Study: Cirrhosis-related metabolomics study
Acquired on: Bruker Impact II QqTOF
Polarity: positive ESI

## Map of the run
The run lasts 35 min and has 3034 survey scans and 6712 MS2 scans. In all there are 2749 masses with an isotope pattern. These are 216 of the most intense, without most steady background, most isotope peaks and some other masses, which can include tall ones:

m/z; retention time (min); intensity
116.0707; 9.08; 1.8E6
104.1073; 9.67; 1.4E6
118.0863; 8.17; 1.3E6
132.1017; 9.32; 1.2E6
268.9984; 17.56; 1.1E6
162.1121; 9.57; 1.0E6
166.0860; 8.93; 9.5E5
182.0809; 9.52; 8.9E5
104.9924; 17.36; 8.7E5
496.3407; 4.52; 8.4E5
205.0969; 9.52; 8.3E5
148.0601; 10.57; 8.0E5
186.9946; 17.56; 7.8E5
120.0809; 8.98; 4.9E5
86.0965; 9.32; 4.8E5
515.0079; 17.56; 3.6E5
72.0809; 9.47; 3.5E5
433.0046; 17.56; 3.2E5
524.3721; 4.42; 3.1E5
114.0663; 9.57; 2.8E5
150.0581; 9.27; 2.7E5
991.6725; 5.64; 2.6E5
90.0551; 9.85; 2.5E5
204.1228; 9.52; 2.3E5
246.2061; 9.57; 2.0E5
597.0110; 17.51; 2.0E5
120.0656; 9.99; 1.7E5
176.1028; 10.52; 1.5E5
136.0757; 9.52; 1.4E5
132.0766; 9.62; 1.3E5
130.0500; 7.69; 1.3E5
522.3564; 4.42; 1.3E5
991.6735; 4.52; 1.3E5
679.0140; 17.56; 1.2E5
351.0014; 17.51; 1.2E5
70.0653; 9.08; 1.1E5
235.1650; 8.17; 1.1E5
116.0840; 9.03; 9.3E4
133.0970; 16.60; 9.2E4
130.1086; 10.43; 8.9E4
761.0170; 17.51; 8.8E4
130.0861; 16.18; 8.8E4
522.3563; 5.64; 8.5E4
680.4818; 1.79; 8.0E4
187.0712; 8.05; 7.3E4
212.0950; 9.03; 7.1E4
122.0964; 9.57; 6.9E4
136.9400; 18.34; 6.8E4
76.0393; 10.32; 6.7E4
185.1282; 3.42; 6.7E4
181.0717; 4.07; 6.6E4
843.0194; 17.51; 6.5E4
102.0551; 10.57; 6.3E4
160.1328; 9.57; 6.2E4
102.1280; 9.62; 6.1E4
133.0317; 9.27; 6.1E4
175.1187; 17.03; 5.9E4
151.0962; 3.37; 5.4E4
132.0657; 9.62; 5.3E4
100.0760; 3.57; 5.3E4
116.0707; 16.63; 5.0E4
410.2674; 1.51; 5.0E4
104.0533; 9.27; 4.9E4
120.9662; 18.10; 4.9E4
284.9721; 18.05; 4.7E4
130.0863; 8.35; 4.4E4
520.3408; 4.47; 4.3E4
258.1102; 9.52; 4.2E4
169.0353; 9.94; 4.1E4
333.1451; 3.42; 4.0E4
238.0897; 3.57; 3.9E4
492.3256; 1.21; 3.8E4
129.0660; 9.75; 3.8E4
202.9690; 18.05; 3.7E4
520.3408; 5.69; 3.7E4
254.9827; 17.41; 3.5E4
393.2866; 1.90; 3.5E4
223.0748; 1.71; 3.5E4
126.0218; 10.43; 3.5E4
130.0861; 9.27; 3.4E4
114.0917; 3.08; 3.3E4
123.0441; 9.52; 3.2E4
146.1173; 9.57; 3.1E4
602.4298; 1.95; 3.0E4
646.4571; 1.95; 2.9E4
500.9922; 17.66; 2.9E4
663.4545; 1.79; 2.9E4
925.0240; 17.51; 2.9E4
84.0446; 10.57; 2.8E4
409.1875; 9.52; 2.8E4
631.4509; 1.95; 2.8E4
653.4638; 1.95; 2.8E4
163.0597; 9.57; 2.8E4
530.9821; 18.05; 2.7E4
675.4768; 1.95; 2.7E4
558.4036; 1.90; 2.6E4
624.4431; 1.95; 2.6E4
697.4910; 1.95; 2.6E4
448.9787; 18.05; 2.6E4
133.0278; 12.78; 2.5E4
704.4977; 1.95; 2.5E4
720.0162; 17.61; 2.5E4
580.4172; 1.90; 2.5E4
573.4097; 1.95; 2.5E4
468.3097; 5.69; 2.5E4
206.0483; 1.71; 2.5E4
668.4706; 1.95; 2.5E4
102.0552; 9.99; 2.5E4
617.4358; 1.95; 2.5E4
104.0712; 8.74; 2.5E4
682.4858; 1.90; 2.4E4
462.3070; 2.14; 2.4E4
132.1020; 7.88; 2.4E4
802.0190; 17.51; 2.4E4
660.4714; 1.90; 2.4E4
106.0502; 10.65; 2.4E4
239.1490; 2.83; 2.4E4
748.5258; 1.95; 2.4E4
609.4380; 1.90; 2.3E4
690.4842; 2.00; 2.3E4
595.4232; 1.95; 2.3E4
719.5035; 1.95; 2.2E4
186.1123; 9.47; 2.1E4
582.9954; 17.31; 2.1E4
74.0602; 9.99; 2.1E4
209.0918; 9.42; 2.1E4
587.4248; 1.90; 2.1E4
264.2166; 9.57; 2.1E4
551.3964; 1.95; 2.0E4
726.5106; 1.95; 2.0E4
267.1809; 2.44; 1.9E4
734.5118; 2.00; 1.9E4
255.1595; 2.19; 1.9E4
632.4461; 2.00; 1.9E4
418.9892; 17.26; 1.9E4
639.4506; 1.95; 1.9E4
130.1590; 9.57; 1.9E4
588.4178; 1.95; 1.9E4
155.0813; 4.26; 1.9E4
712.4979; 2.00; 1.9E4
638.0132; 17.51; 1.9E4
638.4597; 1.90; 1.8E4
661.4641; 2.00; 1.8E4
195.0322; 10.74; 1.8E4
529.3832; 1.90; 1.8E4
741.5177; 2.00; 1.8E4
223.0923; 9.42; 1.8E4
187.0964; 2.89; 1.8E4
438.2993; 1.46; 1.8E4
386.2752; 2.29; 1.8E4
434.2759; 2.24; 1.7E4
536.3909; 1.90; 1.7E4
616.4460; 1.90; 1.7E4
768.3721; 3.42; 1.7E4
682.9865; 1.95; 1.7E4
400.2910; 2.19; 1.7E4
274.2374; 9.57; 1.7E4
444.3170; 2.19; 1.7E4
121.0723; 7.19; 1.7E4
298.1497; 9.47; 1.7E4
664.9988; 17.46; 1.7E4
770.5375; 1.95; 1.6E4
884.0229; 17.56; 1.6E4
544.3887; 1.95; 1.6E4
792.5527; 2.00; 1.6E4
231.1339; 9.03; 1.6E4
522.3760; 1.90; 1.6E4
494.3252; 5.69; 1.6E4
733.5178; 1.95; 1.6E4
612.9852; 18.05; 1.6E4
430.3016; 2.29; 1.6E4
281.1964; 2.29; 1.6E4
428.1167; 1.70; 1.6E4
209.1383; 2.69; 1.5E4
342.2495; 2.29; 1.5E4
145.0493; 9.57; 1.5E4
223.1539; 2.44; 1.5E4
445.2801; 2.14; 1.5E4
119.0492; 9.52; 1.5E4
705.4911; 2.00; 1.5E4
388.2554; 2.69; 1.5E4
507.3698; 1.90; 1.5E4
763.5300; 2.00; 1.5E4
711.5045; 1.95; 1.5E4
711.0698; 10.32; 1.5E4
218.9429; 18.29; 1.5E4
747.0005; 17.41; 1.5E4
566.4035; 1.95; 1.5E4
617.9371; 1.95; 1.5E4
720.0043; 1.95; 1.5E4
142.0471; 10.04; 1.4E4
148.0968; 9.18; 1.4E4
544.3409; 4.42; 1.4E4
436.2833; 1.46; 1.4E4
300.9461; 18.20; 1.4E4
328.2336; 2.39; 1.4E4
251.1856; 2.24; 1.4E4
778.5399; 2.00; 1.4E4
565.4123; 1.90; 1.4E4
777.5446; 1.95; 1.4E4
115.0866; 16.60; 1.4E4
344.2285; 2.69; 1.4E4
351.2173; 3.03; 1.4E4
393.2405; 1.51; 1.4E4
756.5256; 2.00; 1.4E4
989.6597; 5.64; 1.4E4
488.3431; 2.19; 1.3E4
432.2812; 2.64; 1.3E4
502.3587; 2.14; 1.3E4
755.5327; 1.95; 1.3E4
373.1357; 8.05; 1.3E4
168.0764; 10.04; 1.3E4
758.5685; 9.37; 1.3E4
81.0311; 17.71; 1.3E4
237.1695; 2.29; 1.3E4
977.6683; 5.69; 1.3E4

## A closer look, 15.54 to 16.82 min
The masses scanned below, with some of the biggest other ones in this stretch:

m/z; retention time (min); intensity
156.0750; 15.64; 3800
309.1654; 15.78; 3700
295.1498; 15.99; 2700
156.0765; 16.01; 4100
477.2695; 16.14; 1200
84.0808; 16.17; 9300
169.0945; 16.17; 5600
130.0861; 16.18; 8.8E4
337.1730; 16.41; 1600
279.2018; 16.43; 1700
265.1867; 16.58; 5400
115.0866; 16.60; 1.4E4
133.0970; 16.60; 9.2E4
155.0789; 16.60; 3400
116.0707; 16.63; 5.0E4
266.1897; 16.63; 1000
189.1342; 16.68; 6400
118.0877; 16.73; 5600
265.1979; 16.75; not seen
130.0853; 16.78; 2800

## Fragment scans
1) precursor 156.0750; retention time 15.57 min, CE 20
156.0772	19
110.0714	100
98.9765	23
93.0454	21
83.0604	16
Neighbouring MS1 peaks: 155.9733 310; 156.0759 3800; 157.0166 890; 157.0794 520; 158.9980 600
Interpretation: Tentatively histidine, NC(Cc1c[nH]cn1)C(=O)O (C6H9N3O2, [M+H]+). Confidence 0.69. Class: Carboxylic acids and derivatives.
Peak assignments: m/z 83.0604 C4H7N2+ loss of C2H3NO2; m/z 93.0454 C5H5N2+ loss of CH5NO2; m/z 110.0714 C5H8N3+ loss of CH2O2; m/z 156.0772 precursor
Ranked candidates for C6H9N3O2 [M+H]+: histidine, NC(Cc1c[nH]cn1)C(=O)O, p=0.69; not listed, p=0.31

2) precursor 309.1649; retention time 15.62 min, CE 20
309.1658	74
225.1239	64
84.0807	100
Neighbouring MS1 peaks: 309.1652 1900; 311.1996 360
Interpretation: The ion is C12H25N2O7+. A better scan would help confirm this. Confidence 0.98.
Peak assignments: m/z 84.0807 C5H10N+; m/z 225.1239 C11H17N2O3+; m/z 309.1658 precursor
Ranked candidates for C12H24N2O7 [M+H]+: fructosyl-lysine, NC(CCCCNCC(=O)C(O)C(O)C(O)CO)C(=O)O, p=0.27; not listed, p=0.73

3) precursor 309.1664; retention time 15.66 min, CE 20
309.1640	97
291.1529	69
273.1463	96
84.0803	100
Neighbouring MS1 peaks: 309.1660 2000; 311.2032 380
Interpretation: The ion is C12H25N2O7+. A better scan would help confirm this. Confidence 0.98.
Peak assignments: m/z 84.0803 C5H10N+; m/z 273.1463 C12H21N2O5+ loss of 2 H2O; m/z 291.1529 C12H23N2O6+ loss of H2O; m/z 309.1640 precursor
Ranked candidates for C12H24N2O7 [M+H]+: fructosyl-lysine, NC(CCCCNCC(=O)C(O)C(O)C(O)CO)C(=O)O, p=0.27; not listed, p=0.73

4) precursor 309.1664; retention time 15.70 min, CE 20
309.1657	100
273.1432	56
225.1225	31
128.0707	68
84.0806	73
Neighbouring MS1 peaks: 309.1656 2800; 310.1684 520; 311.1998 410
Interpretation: [M+H]+ of C12H24N2O7; a weak lead is fructosyl-lysine, NC(CCCCNCC(=O)C(O)C(O)C(O)CO)C(=O)O or something close to it. Confidence 0.56.
Peak assignments: m/z 84.0806 C5H10N+; m/z 128.0707 C6H10NO2+; m/z 225.1225 C11H17N2O3+; m/z 273.1432 C12H21N2O5+ loss of 2 H2O; m/z 309.1657 precursor
Ranked candidates for C12H24N2O7 [M+H]+: fructosyl-lysine, NC(CCCCNCC(=O)C(O)C(O)C(O)CO)C(=O)O, p=0.37; NCCCCC(NCC1(O)OCC(O)C(O)C1O)C(=O)O, p=0.04; NC(CCCCNCC1(O)OCC(O)C(O)C1O)C(=O)O, p=0.03; not listed, p=0.56

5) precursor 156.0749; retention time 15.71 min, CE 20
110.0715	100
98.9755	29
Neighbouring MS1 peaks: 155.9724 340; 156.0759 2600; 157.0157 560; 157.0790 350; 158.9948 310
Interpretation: Tentatively histidine, NC(Cc1c[nH]cn1)C(=O)O (C6H9N3O2, [M+H]+). Confidence 0.69. Class: Carboxylic acids and derivatives.
Peak assignments: m/z 110.0715 C5H8N3+ loss of CH2O2
Ranked candidates for C6H9N3O2 [M+H]+: histidine, NC(Cc1c[nH]cn1)C(=O)O, p=0.69; not listed, p=0.31

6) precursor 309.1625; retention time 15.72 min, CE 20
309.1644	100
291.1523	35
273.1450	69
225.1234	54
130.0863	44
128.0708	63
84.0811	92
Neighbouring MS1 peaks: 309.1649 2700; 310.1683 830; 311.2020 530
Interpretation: The ion is C12H25N2O7+. A better scan would help confirm this. Confidence 0.98.
Peak assignments: m/z 84.0811 C5H10N+; m/z 128.0708 C6H10NO2+; m/z 130.0863 C6H12NO2+; m/z 225.1234 C11H17N2O3+; m/z 273.1450 C12H21N2O5+ loss of 2 H2O; m/z 291.1523 C12H23N2O6+ loss of H2O; m/z 309.1644 precursor
Ranked candidates for C12H24N2O7 [M+H]+: fructosyl-lysine, NC(CCCCNCC(=O)C(O)C(O)C(O)CO)C(=O)O, p=0.27; not listed, p=0.73

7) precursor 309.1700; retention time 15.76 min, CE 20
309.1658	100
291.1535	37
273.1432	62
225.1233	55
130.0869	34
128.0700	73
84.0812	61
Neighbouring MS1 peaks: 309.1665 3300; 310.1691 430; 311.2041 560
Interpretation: Tentatively fructosyl-lysine, NC(CCCCNCC(=O)C(O)C(O)C(O)CO)C(=O)O (C12H24N2O7, [M+H]+). Confidence 0.56.
Peak assignments: m/z 84.0812 C5H10N+; m/z 128.0700 C6H10NO2+; m/z 130.0869 C6H12NO2+; m/z 225.1233 C11H17N2O3+; m/z 273.1432 C12H21N2O5+ loss of 2 H2O; m/z 291.1535 C12H23N2O6+ loss of H2O; m/z 309.1658 precursor
Ranked candidates for C12H24N2O7 [M+H]+: fructosyl-lysine, NC(CCCCNCC(=O)C(O)C(O)C(O)CO)C(=O)O, p=0.56; NC(CCCCNC(C=O)C(O)C(O)C(O)CO)C(=O)O, p=0.04; not listed, p=0.40

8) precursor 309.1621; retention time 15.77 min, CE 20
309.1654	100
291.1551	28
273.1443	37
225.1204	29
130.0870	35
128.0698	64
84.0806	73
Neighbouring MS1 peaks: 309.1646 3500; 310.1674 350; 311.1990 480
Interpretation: The ion is C12H25N2O7+. A better scan would help confirm this. Confidence 0.97.
Peak assignments: m/z 84.0806 C5H10N+; m/z 128.0698 C6H10NO2+; m/z 130.0870 C6H12NO2+; m/z 273.1443 C12H21N2O5+ loss of 2 H2O; m/z 291.1551 C12H23N2O6+ loss of H2O; m/z 309.1654 precursor
Ranked candidates for C12H24N2O7 [M+H]+: fructosyl-lysine, NC(CCCCNCC(=O)C(O)C(O)C(O)CO)C(=O)O, p=0.27; not listed, p=0.73

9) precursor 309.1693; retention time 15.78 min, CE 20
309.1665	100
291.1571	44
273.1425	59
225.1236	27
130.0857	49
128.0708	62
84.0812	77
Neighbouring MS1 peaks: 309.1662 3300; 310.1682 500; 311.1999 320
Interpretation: Tentatively fructosyl-lysine, NC(CCCCNCC(=O)C(O)C(O)C(O)CO)C(=O)O (C12H24N2O7, [M+H]+). Confidence 0.69. Class: Carboxylic acids and derivatives.
Peak assignments: m/z 84.0812 C5H10N+; m/z 128.0708 C6H10NO2+; m/z 130.0857 C6H12NO2+; m/z 225.1236 C11H17N2O3+; m/z 273.1425 C12H21N2O5+ loss of 2 H2O; m/z 291.1571 C12H23N2O6+ loss of H2O; m/z 309.1665 precursor
Ranked candidates for C12H24N2O7 [M+H]+: fructosyl-lysine, NC(CCCCNCC(=O)C(O)C(O)C(O)CO)C(=O)O, p=0.69; not listed, p=0.31

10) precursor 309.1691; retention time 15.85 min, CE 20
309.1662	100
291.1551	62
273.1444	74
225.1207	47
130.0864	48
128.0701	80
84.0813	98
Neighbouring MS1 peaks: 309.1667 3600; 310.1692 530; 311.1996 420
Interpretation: Tentatively fructosyl-lysine, NC(CCCCNCC(=O)C(O)C(O)C(O)CO)C(=O)O (C12H24N2O7, [M+H]+). Confidence 0.64. Class: Carboxylic acids and derivatives.
Peak assignments: m/z 84.0813 C5H10N+; m/z 128.0701 C6H10NO2+; m/z 130.0864 C6H12NO2+; m/z 273.1444 C12H21N2O5+ loss of 2 H2O; m/z 291.1551 C12H23N2O6+ loss of H2O; m/z 309.1662 precursor
Ranked candidates for C12H24N2O7 [M+H]+: fructosyl-lysine, NC(CCCCNCC(=O)C(O)C(O)C(O)CO)C(=O)O, p=0.64; NC(CCCCNC(C=O)C(O)C(O)C(O)CO)C(=O)O, p=0.04; NC(CCCCNCC1(O)OCC(O)C(O)C1O)C(=O)O, p=0.03; NCCCCC(NCC(=O)C(O)C(O)C(O)CO)C(=O)O, p=0.03; not listed, p=0.26

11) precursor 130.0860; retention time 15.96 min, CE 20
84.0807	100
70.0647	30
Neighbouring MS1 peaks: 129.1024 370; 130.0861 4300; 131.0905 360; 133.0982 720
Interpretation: C6H12NO2+; most likely C6H11NO2 as [M+H]+. No structure assigned. Confidence 0.97.
Peak assignments: m/z 70.0647 C4H8N+ loss of C2H4O2; m/z 84.0807 C5H10N+ loss of CH2O2

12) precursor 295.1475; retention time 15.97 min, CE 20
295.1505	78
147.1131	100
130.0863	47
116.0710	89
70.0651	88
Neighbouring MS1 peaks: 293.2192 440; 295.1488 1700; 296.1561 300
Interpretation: C11H23N2O7+; most likely C11H22N2O7 as [M+H]+. No structure assigned. A better scan would help confirm this. Confidence 0.87.
Peak assignments: m/z 70.0651 C4H8N+; m/z 116.0710 C5H10NO2+; m/z 130.0863 C6H12NO2+; m/z 147.1131 C6H15N2O2+; m/z 295.1505 precursor

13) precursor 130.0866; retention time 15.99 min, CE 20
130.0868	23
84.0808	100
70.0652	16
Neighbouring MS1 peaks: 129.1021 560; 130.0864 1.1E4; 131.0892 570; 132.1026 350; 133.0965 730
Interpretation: C6H12NO2+; most likely C6H11NO2 as [M+H]+. No structure assigned. Confidence 0.97. Class: Carboxylic acids and derivatives.
Peak assignments: m/z 70.0652 C4H8N+ loss of C2H4O2; m/z 84.0808 C5H10N+ loss of CH2O2; m/z 130.0868 precursor

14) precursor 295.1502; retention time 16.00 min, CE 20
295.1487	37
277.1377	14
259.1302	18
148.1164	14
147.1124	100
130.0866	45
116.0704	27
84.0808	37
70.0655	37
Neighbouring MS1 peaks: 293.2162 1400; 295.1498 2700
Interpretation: C11H23N2O7+; most likely C11H22N2O7 as [M+H]+. No structure assigned. A better scan would help confirm this. Confidence 0.87.
Peak assignments: m/z 70.0655 C4H8N+; m/z 84.0808 C5H10N+; m/z 116.0704 C5H10NO2+; m/z 130.0866 C6H12NO2+; m/z 147.1124 C6H15N2O2+; m/z 259.1302 C11H19N2O5+ loss of 2 H2O; m/z 277.1377 C11H21N2O6+ loss of H2O; m/z 295.1487 precursor

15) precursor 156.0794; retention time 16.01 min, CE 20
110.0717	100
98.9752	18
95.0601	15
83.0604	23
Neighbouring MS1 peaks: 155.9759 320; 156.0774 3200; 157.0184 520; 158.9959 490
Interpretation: [M+H]+ of C6H9N3O2; a weak lead is histidine, NC(Cc1c[nH]cn1)C(=O)O or something close to it. Confidence 0.58. Class: Carboxylic acids and derivatives.
Peak assignments: m/z 83.0604 C4H7N2+ loss of C2H3NO2; m/z 95.0601 C5H7N2+ loss of CH3NO2; m/z 110.0717 C5H8N3+ loss of CH2O2
Ranked candidates for C6H9N3O2 [M+H]+: histidine, NC(Cc1c[nH]cn1)C(=O)O, p=0.29; 3-Imidazolyl-alanine, NC(Cc1ncc[nH]1)C(=O)O, p=0.04; not listed, p=0.67

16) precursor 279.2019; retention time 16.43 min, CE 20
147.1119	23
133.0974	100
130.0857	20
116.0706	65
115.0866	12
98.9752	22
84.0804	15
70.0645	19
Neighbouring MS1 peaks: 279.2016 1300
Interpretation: Formula candidates: C11H27N4O4+, score 0.36. Small ions: 116.0706 C5H10NO2+, 115.0866 C5H11N2O+, 84.0804 C5H10N+, 70.0645 C4H8N+. Possible markers: 70.0645 (proline immonium).

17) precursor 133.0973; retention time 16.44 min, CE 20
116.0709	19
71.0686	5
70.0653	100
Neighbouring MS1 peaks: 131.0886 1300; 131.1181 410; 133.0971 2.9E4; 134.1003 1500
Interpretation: Tentatively Ornithine, NCCCC(N)C(=O)O (C5H12N2O2, [M+H]+). Confidence 0.67. Class: Carboxylic acids and derivatives.
Peak assignments: m/z 70.0653 C4H8N+ loss of CH5NO2; m/z 116.0709 C5H10NO2+ loss of NH3
Ranked candidates for C5H12N2O2 [M+H]+: Ornithine, NCCCC(N)C(=O)O, p=0.67; not listed, p=0.33

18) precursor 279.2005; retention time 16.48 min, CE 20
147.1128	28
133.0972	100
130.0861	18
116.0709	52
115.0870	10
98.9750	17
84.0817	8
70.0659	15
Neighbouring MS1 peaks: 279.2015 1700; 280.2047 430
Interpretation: Formula candidates: C11H27N4O4+, score 0.09. Small ions: 116.0709 C5H10NO2+, 115.0870 C5H11N2O+, 84.0817 C5H10N+, 70.0659 C4H8N+. Possible markers: 70.0659 (proline immonium).

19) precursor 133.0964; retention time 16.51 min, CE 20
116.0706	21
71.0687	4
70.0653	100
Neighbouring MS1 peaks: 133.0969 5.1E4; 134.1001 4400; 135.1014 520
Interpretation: Likely Ornithine, NCCCC(N)C(=O)O (C5H12N2O2, [M+H]+). Confidence 0.83. Class: Carboxylic acids and derivatives.
Peak assignments: m/z 70.0653 C4H8N+ loss of CH5NO2; m/z 116.0706 C5H10NO2+ loss of NH3
Ranked candidates for C5H12N2O2 [M+H]+: Ornithine, NCCCC(N)C(=O)O, p=0.83; not listed, p=0.17

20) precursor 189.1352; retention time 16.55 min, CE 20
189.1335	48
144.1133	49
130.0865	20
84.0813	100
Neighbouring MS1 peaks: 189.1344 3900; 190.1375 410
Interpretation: The ion is C7H17N4O2+. Confidence 1.00. Class: Carboxylic acids and derivatives.
Peak assignments: m/z 84.0813 C5H10N+; m/z 130.0865 C6H12NO2+ loss of CH5N3; m/z 144.1133 C6H14N3O+ loss of CH3NO; m/z 189.1335 precursor

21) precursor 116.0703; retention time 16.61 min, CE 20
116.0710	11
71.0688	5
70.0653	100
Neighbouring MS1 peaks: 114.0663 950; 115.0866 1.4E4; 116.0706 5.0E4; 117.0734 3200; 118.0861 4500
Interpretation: Appears at about the same time as scan 19, and the two masses fit one molecule, C5H12N2O2, as [M+H]+ there and [M+H-NH3]+ here. From this scan alone: Likely Proline, O=C(O)C1CCCN1 or a close isomer (C5H9NO2, [M+H]+). Confidence 0.85. Class: Carboxylic acids and derivatives.
Peak assignments: m/z 70.0653 C4H8N+ loss of CH2O2; m/z 116.0710 precursor
Ranked candidates for C5H9NO2 [M+H]+: Proline, O=C(O)C1CCCN1, p=0.31; not listed, p=0.69

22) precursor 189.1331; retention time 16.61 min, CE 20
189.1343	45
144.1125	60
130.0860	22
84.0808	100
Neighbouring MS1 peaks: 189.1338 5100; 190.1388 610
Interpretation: The ion is C7H17N4O2+. Confidence 1.00. Class: Carboxylic acids and derivatives.
Peak assignments: m/z 84.0808 C5H10N+; m/z 130.0860 C6H12NO2+ loss of CH5N3; m/z 144.1125 C6H14N3O+ loss of CH3NO; m/z 189.1343 precursor

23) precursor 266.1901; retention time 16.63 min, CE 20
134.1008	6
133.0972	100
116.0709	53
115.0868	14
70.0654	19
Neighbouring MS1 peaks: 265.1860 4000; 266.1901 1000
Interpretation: The ion is C10H25N4O4+. What was isolated is the M+1 isotope of that ion. Confidence 0.98.

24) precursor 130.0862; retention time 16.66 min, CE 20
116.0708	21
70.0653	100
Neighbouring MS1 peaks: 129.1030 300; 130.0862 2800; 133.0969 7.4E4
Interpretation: The ion is C6H12NO2+. Possibly formed in the source. Confidence 1.00.
Peak assignments: m/z 70.0653 C4H8N+ loss of C2H4O2; m/z 116.0708 C5H10NO2+ loss of CH2

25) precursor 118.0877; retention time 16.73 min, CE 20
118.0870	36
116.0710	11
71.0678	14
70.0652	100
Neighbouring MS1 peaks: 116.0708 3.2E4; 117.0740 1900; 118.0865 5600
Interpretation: The ion is C5H12NO2+. Possibly formed in the source. Confidence 0.96.
Peak assignments: m/z 70.0652 C4H8N+ loss of CH4O2; m/z 118.0870 precursor

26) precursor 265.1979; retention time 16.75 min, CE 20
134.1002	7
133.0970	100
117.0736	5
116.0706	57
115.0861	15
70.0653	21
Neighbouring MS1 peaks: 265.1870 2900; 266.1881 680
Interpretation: Small ions: 115.0861 C5H11N2O+, 70.0653 C4H8N+. Possible markers: 70.0653 (proline immonium).

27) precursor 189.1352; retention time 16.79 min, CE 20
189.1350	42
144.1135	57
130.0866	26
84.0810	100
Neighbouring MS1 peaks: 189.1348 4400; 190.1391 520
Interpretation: The ion is C7H17N4O2+. Confidence 1.00. Class: Carboxylic acids and derivatives.
Peak assignments: m/z 84.0810 C5H10N+; m/z 130.0866 C6H12NO2+ loss of CH5N3; m/z 144.1135 C6H14N3O+ loss of CH3NO; m/z 189.1350 precursor

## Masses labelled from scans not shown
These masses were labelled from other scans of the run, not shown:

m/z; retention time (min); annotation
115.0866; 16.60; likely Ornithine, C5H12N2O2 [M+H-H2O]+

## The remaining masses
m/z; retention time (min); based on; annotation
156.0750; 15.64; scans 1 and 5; tentatively histidine, C6H9N3O2 [M+H]+
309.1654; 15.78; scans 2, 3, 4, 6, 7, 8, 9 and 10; tentatively fructosyl-lysine or an isomer, C12H24N2O7 [M+H]+
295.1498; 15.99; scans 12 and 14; probably C11H22N2O7 [M+H]+
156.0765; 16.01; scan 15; tentatively histidine or an isomer, C6H9N3O2 [M+H]+
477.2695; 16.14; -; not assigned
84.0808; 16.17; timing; probably an in-source fragment of the molecule that gives 130.0861 (C6H11NO2)
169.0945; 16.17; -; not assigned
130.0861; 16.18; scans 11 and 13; probably C6H11NO2 [M+H]+
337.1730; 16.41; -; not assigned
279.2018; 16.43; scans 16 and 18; not assigned
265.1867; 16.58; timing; probably [2M+H]+ of the molecule that gives 133.0970 (likely Ornithine)
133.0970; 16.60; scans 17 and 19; likely Ornithine, C5H12N2O2 [M+H]+
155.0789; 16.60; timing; probably [M+Na]+ of the molecule that gives 133.0970 (likely Ornithine)
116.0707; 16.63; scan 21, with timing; likely Proline or an isomer, C5H9NO2 [M+H]+, though it may just be [M+H-NH3]+ of the molecule that gives 133.0970 (likely Ornithine)
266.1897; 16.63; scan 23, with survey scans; probably an isotope peak of 265.1867
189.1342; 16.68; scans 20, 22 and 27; C7H17N4O2+
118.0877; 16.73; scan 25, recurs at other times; C5H12NO2+ (perhaps background, or a peak's tail)
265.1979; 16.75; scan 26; not assigned
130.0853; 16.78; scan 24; C6H12NO2+

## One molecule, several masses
- At 16.18 min, 2 masses probably come from one molecule, C6H11NO2: 130.0861 [M+H]+ and 84.0808 fragment.
- At 16.60 min, 3 masses probably come from one molecule, likely Ornithine (C5H12N2O2): 133.0970 [M+H]+, 155.0789 [M+Na]+ and 265.1867 [2M+H]+.